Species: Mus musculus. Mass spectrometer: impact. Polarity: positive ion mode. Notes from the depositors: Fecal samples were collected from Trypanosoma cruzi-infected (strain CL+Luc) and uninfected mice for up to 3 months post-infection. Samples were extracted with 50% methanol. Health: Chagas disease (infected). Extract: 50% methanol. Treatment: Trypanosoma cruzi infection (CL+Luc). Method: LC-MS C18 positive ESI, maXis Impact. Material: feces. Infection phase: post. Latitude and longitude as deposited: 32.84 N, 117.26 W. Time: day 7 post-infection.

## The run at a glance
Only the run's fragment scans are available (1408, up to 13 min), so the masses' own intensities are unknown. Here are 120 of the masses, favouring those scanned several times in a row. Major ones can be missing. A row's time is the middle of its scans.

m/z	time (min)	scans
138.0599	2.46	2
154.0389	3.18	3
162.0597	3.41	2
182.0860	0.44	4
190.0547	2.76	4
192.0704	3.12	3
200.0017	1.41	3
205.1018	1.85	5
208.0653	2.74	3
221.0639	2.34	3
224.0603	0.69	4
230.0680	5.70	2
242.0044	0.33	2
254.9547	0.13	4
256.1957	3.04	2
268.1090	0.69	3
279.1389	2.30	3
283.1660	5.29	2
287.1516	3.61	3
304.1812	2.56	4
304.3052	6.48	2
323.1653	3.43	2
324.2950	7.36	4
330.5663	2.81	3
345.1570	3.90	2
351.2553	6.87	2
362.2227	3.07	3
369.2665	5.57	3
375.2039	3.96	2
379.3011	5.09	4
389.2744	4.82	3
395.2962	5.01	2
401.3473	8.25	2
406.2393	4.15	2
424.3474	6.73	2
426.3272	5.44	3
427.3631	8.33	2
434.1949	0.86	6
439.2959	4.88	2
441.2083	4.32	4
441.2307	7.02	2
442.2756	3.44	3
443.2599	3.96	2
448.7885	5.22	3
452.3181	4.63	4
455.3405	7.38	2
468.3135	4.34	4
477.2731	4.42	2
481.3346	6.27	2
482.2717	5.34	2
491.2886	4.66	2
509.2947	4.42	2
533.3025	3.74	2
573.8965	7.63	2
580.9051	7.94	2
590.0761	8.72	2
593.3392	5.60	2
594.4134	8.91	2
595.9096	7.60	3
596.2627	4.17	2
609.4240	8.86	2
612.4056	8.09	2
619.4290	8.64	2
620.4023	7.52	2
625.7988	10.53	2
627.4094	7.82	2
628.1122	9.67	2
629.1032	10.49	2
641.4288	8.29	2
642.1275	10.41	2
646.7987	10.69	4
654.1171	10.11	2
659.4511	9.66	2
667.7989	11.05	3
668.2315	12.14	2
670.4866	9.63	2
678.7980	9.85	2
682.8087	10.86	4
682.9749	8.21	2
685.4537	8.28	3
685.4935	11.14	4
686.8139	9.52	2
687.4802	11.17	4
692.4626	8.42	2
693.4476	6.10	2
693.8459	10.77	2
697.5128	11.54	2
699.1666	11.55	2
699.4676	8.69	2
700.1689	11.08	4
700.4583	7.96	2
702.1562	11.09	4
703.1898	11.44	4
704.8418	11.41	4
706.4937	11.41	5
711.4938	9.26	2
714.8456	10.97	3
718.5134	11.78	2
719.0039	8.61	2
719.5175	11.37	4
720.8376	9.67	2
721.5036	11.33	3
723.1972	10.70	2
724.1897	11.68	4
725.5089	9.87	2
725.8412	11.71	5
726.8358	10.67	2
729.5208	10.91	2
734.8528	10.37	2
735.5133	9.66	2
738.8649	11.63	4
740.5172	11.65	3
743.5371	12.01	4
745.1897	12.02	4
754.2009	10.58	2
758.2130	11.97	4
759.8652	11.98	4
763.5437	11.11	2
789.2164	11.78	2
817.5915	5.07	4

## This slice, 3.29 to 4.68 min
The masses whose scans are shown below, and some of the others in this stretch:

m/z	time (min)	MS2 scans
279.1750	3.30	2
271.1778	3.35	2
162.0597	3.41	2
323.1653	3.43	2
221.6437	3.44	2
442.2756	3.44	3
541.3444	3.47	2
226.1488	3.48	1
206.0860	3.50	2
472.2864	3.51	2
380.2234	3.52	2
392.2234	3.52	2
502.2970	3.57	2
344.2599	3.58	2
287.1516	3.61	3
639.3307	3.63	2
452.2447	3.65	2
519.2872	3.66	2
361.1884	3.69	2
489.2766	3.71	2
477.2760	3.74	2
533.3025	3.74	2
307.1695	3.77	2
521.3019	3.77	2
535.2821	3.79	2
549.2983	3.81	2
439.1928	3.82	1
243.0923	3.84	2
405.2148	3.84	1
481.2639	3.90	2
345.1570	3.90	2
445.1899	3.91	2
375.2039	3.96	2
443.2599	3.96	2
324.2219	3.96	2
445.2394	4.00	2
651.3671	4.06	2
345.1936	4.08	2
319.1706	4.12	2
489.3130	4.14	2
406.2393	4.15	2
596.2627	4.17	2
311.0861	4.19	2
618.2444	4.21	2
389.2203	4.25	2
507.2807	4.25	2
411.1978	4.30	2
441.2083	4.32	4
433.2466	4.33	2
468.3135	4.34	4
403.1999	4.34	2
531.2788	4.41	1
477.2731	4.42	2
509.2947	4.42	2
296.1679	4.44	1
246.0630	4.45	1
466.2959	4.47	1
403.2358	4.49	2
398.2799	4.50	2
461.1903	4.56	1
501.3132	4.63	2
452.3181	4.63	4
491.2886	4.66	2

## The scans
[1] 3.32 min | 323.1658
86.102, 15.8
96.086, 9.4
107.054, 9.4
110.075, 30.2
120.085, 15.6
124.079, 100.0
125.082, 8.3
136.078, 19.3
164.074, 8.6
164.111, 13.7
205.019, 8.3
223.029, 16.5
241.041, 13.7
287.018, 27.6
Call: Losses from the precursor: C8H13NO5 to 120.085. No formula scored well. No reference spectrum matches.

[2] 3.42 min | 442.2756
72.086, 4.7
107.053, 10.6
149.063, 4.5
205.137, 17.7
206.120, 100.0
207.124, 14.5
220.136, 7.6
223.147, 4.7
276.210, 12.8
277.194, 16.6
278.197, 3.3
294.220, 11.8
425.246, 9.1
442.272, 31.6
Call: Fragment formulas: 294.220 C16H28N3O2+, 276.210 C16H26N3O+, 206.120 C12H16NO2+, 205.137 C12H17N2O+. C25H36N3O4+; most likely C25H35N3O4 as [M+H]+. No structure assigned. (p = 0.88). Class: Phenols.
Possible structures for C25H35N3O4 [M+H]+ (probability):
NCCCCN(CCCNC(=O)CCc1ccc(O)cc1)C(=O)CCc1ccc(O)cc1 (in silico) 11%
O=C(CCc1ccc(O)cc1)NCCCCNCCCNC(=O)CCc1ccc(O)cc1 (in silico) 5%
something else 84%

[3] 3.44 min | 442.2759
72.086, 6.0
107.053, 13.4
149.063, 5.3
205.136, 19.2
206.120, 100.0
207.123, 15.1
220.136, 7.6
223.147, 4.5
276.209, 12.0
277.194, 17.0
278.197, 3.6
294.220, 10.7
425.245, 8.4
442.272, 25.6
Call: Fragment formulas: 277.194 C16H25N2O2+, 276.209 C16H26N3O+, 206.120 C12H16NO2+, 205.136 C12H17N2O+. C25H36N3O4+; most likely C25H35N3O4 as [M+H]+. No structure assigned. (p = 0.88). Class: Phenols.
Possible structures for C25H35N3O4 [M+H]+ (probability):
NCCCCN(CCCNC(=O)CCc1ccc(O)cc1)C(=O)CCc1ccc(O)cc1 (in silico) 11%
O=C(CCc1ccc(O)cc1)NCCCCNCCCNC(=O)CCc1ccc(O)cc1 (in silico) 5%
something else 84%

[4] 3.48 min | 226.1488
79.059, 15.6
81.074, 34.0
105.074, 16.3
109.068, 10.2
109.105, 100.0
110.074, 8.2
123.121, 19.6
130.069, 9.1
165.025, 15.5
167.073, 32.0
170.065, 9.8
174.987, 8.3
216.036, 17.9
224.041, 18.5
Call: No formula scored well. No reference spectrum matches.

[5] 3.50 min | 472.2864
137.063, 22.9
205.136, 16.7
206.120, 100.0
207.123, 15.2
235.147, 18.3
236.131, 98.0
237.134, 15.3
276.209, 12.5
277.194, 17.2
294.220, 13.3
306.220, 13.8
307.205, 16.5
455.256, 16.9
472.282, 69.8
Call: Candidate ion formulas, none certain: C23H42N3O5S+, score 0.13. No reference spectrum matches.

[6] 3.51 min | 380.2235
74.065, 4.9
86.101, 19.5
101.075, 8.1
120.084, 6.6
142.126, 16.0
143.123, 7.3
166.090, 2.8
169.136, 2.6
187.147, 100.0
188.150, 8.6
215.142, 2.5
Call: Tentatively Thr-Ile-Phe, CCC(C)C(NC(=O)C(N)C(C)O)C(=O)NC(Cc1ccccc1)C(=O)O or a related isomer (C19H29N3O5, [M+H]+). This scan alone may not settle the call. (p = 0.50).
Possible structures for C19H29N3O5 [M+H]+ (probability):
Thr-Ile-Phe, CCC(C)C(NC(=O)C(N)C(C)O)C(=O)NC(Cc1ccccc1)C(=O)O 6%
Ile-Thr-Phe, CCC(C)C(N)C(=O)NC(C(=O)NC(Cc1ccccc1)C(=O)O)C(C)O 4%
Leu-Thr-Phe, CC(C)CC(N)C(=O)NC(C(=O)NC(Cc1ccccc1)C(=O)O)C(C)O 3%
Thr-Leu-Phe, CC(C)CC(NC(=O)C(N)C(C)O)C(=O)NC(Cc1ccccc1)C(=O)O 3%
something else 84%

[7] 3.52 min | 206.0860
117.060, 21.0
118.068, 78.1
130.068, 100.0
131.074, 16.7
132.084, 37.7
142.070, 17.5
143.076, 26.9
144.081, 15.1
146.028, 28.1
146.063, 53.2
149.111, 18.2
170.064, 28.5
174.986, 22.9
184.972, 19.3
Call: Losses from the precursor: 2 H2O to 170.064, CH2O2 + H2O to 142.070, C2H2O3 to 132.084. Ion formula probably C8H16NO3S+. This spectrum alone may not be enough to confirm it. (p = 0.58)

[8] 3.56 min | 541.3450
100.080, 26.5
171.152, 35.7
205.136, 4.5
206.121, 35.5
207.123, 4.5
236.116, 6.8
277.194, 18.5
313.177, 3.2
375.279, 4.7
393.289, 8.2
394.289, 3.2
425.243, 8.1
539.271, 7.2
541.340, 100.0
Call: Ion formula probably C30H45N4O5+. This scan alone may not settle the call. (p = 0.67)

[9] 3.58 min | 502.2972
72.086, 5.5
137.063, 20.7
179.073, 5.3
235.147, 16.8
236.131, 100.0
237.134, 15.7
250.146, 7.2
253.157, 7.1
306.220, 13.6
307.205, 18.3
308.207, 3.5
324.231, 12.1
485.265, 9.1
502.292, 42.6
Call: Assigned product ions: 236.131 C13H18NO3+, 235.147 C13H19N2O2+. Ion formula probably C27H40N3O6+. (p = 0.60).
Possible structures for C27H39N3O6 [M+H]+ (probability):
COc1cc(CCC(=O)NCCCN(CCCCN)C(=O)CCc2ccc(O)c(OC)c2)ccc1O (in silico) 9%
COc1cc(CCC(=O)NCCCCNCCCNC(=O)CCc2ccc(O)c(OC)c2)ccc1O (in silico) 4%
something else 87%

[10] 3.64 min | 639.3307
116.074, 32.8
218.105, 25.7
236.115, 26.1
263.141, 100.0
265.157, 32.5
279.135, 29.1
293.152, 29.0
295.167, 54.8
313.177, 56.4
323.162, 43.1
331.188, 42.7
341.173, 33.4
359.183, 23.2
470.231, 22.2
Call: C30H47N4O11+; most likely C30H46N4O11 as [M+H]+. No structure assigned. This scan alone may not settle the call. (p = 0.74).
Possible structures for C30H46N4O11 [M+H]+ (probability):
CC(C)CC(NC(=O)C(NCC(=O)C(O)C(O)C(O)CO)C(C)O)C(=O)NC(Cc1ccccc1)C(=O)N1CCCC1C(=O)O (in silico) 7%
CCC(C)C(NC(=O)C(NCC(=O)C(O)C(O)C(O)CO)C(C)O)C(=O)NC(Cc1ccccc1)C(=O)N1CCCC1C(=O)O (in silico) 6%
something else 87%

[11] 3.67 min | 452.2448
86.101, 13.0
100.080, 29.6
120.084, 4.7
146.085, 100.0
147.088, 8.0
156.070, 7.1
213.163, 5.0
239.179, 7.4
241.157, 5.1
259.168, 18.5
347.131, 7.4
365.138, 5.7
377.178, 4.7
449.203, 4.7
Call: Assigned product ions: 365.138 C17H21N2O7+, 259.168 C12H23N2O4+, 241.157 C12H21N2O3+, 213.163 C11H21N2O2+. C22H34N3O7+; most likely C22H33N3O7 as [M+H]+. No structure assigned. (p = 0.86) Class: Carboxylic acids and derivatives.

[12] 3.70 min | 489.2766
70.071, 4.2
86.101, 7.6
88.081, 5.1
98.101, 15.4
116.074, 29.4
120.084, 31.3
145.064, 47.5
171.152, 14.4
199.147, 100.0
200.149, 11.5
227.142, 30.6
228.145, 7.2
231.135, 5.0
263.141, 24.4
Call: Fragment formulas: 263.141 C14H19N2O3+, 231.135 C10H19N2O4+, 227.142 C11H19N2O3+, 199.147 C10H19N2O2+. Ion formula probably C25H37N4O6+. (p = 0.64)

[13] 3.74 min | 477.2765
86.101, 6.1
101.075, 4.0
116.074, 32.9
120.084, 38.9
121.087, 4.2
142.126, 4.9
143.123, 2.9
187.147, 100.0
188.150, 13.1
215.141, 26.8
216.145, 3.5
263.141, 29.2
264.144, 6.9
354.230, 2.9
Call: Ion formula probably C24H37N4O6+. This scan alone may not settle the call. (p = 0.71).
Possible structures for C24H36N4O6 [M+H]+ (probability):
CC(C)CC(NC(=O)C(N)C(C)O)C(=O)NC(Cc1ccccc1)C(=O)N1CCCC1C(=O)O (in silico) 6%
CCC(C)C(NC(=O)C(N)C(C)O)C(=O)NC(Cc1ccccc1)C(=O)N1CCCC1C(=O)O (in silico) 5%
something else 89%

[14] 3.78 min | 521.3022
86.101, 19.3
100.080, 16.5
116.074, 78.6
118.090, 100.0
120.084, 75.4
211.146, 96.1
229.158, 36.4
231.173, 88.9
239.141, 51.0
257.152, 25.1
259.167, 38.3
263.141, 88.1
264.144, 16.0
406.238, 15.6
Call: C26H41N4O7+; most likely C26H40N4O7 as [M+H]+. No structure assigned. (p = 0.87) Class: Carboxylic acids and derivatives. This scan alone may not settle the call.

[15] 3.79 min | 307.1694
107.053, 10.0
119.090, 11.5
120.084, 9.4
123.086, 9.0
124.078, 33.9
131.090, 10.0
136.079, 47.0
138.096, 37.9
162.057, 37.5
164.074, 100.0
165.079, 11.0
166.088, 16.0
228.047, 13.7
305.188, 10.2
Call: Ion formula probably C16H23N2O4+. This scan alone may not settle the call. Some main peaks are unassigned, so the spectrum may be mixed.

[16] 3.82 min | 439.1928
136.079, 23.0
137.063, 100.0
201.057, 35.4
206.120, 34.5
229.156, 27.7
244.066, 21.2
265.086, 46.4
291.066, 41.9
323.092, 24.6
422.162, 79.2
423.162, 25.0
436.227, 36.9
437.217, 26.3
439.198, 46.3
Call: Candidate ion formulas, none certain: C21H31N2O6S+, score 0.30. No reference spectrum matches.

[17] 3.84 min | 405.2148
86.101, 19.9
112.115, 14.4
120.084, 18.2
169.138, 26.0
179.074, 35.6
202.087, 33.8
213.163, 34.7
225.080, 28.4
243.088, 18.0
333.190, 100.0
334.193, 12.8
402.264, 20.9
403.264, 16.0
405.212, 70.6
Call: Ion formula probably C17H34NaO9+. This scan alone may not settle the call.

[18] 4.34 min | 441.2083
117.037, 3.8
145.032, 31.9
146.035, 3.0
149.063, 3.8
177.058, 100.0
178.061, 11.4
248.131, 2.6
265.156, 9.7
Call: Tentatively Diferuloyl putrescine, COc1cc(C=CC(=O)NCCCCNC(=O)C=Cc2ccc(O)c(OC)c2)ccc1O or a related isomer (C24H28N2O6, [M+H]+). This scan alone may not settle the call. (p = 0.59).
Possible structures for C24H28N2O6 [M+H]+ (probability):
Diferuloyl putrescine, COc1cc(C=CC(=O)NCCCCNC(=O)C=Cc2ccc(O)c(OC)c2)ccc1O 45%
something else 55%

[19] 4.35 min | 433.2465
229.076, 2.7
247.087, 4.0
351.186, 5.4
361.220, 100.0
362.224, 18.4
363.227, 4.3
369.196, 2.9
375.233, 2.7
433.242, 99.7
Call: C19H38NaO9+; most likely C19H38O9 as [M+Na]+. No structure assigned. (p = 0.72). Class: Carboxylic acids and derivatives.
Possible structures for C19H38O9 [M+Na]+ (probability):
CCCCOCCOCCOCCOCCOCCOCCOCCC(=O)O 23%
something else 77%

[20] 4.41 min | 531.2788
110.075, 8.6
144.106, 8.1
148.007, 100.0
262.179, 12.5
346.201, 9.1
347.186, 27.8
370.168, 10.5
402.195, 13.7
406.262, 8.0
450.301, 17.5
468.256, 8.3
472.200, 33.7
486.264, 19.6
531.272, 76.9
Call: C23H44N2NaO8S+; most likely C23H44N2O8S as [M+Na]+. No structure assigned. This scan alone may not settle the call. (p = 0.74).
Possible structures for C23H44N2O8S [M+Na]+ (probability):
C[N+](C)(C)CC(CC(=O)[O-])OC(=O)CCCCCCCCCCCCC(=O)NCCS(=O)(=O)O (in silico) 14%
something else 86%

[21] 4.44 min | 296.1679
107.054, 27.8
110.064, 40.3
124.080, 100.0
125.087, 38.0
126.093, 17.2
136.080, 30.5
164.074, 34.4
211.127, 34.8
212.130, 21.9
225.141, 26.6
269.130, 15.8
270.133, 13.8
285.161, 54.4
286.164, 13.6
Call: No formula scored well. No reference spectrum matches.

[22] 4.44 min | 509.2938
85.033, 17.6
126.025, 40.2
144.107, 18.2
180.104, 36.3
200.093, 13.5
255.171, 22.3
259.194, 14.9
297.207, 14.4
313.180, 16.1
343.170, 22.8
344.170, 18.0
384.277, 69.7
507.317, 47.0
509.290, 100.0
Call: Elutes with scan 20, and the two masses fit one molecule, C23H44N2O8S, as [M+Na]+ there and [M+H]+ here. The ion is then C23H45N2O8S+.
Possible structures for C23H44N2O8S [M+H]+ (probability):
C[N+](C)(C)CC(CC(=O)[O-])OC(=O)CCCCCCCCCCCCC(=O)NCCS(=O)(=O)O (in silico) 23%
something else 77%

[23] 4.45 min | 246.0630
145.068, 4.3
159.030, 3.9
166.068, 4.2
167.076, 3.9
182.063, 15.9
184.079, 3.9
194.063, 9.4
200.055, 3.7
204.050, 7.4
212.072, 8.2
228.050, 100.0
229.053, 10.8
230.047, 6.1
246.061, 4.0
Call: Candidate ion formulas, none certain: C9H12NO7+, score 0.72. If right, neutral C9H11NO7, [M+H]+. Under C9H12NO7+: fragments: 228.050 C9H10NO6+, 204.050 C7H10NO6+. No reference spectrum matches.

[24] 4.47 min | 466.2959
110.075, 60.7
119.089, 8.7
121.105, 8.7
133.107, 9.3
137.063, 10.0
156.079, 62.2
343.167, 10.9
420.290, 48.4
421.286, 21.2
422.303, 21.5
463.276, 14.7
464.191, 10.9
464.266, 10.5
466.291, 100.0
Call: Losses from the precursor: CO2 to 422.303, CH2O2 to 420.290. No formula scored well. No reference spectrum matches.

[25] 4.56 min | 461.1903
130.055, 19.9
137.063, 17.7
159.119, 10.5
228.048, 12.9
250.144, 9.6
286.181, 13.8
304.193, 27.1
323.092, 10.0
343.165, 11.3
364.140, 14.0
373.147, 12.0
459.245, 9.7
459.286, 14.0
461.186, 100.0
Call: No formula scored well. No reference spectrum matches.

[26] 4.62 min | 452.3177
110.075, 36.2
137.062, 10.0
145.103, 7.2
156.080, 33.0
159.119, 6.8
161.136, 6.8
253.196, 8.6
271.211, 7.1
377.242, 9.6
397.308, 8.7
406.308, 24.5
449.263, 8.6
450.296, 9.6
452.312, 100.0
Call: Ion formula probably C24H42N3O5+. This scan alone may not settle the call. (p = 0.69)

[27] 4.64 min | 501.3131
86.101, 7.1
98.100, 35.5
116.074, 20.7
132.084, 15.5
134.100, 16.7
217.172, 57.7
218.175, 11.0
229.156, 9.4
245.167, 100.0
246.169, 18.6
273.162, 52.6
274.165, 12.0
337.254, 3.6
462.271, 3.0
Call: Ion formula probably C21H41N8O6+. This spectrum alone may not be enough to confirm it. (p = 0.61)

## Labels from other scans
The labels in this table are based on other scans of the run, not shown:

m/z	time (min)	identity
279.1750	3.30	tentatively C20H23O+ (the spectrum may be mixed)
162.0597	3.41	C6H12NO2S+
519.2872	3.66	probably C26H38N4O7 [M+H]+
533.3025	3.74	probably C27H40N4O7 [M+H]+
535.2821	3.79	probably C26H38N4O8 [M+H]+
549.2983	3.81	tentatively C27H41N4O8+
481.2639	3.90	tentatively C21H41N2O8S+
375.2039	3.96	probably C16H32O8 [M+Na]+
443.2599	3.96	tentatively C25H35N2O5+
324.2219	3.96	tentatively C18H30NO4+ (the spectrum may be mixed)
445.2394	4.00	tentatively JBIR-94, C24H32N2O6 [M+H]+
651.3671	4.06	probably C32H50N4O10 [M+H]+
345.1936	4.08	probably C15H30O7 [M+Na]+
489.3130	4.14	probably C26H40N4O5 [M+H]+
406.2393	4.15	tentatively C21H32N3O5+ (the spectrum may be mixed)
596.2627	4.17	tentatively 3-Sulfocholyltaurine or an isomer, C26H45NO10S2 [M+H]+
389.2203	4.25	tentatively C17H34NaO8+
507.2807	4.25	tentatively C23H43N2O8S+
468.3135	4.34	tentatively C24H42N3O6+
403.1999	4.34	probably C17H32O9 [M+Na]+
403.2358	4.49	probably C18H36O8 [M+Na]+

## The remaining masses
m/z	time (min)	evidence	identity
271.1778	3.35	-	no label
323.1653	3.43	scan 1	no label
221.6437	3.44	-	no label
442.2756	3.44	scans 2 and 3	probably C25H35N3O4 [M+H]+
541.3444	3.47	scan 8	tentatively C30H45N4O5+
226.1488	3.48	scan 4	no label
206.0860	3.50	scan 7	tentatively C8H16NO3S+
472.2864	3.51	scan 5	no label
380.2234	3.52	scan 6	tentatively Thr-Ile-Phe or an isomer, C19H29N3O5 [M+H]+
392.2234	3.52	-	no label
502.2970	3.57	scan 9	tentatively C27H40N3O6+
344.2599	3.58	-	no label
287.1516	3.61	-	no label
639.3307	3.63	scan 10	probably C30H46N4O11 [M+H]+
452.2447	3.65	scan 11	probably C22H33N3O7 [M+H]+
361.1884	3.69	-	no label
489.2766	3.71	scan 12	tentatively C25H37N4O6+
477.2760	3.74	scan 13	tentatively C24H37N4O6+
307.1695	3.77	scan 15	tentatively C16H23N2O4+ (the spectrum may be mixed)
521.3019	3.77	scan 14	probably C26H40N4O7 [M+H]+
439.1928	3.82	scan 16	no label
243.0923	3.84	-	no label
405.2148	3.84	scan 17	tentatively C17H34NaO9+
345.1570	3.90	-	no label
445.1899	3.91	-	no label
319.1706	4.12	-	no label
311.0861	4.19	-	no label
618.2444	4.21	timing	probably [M+Na]+ of the molecule that gives 596.2627 (tentatively 3-Sulfocholyltaurine or an isomer)
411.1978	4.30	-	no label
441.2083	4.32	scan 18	tentatively Diferuloyl putrescine or an isomer, C24H28N2O6 [M+H]+
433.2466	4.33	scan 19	probably C19H38O9 [M+Na]+
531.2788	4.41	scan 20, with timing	probably [M+Na]+ of the molecule that gives 509.2947 (C23H44N2O8S)
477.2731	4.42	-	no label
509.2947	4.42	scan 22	probably C23H44N2O8S [M+H]+
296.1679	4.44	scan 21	no label
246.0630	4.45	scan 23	no label
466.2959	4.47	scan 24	no label
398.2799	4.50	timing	probably [M+NH4]+ of the molecule that gives 403.2358 (C18H36O8)
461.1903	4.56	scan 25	no label
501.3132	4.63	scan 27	tentatively C21H41N8O6+
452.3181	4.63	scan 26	tentatively C24H42N3O5+
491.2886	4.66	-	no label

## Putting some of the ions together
- At 4.17 min, 2 masses probably come from one molecule, tentatively 3-Sulfocholyltaurine or an isomer (C26H45NO10S2): 596.2627 [M+H]+ and 618.2444 [M+Na]+.
- At 4.42 min, 2 masses probably come from one molecule, C23H44N2O8S: 509.2947 [M+H]+ and 531.2788 [M+Na]+.
- At 4.49 min, 2 masses probably come from one molecule, C18H36O8: 403.2358 [M+Na]+ and 398.2799 [M+NH4]+.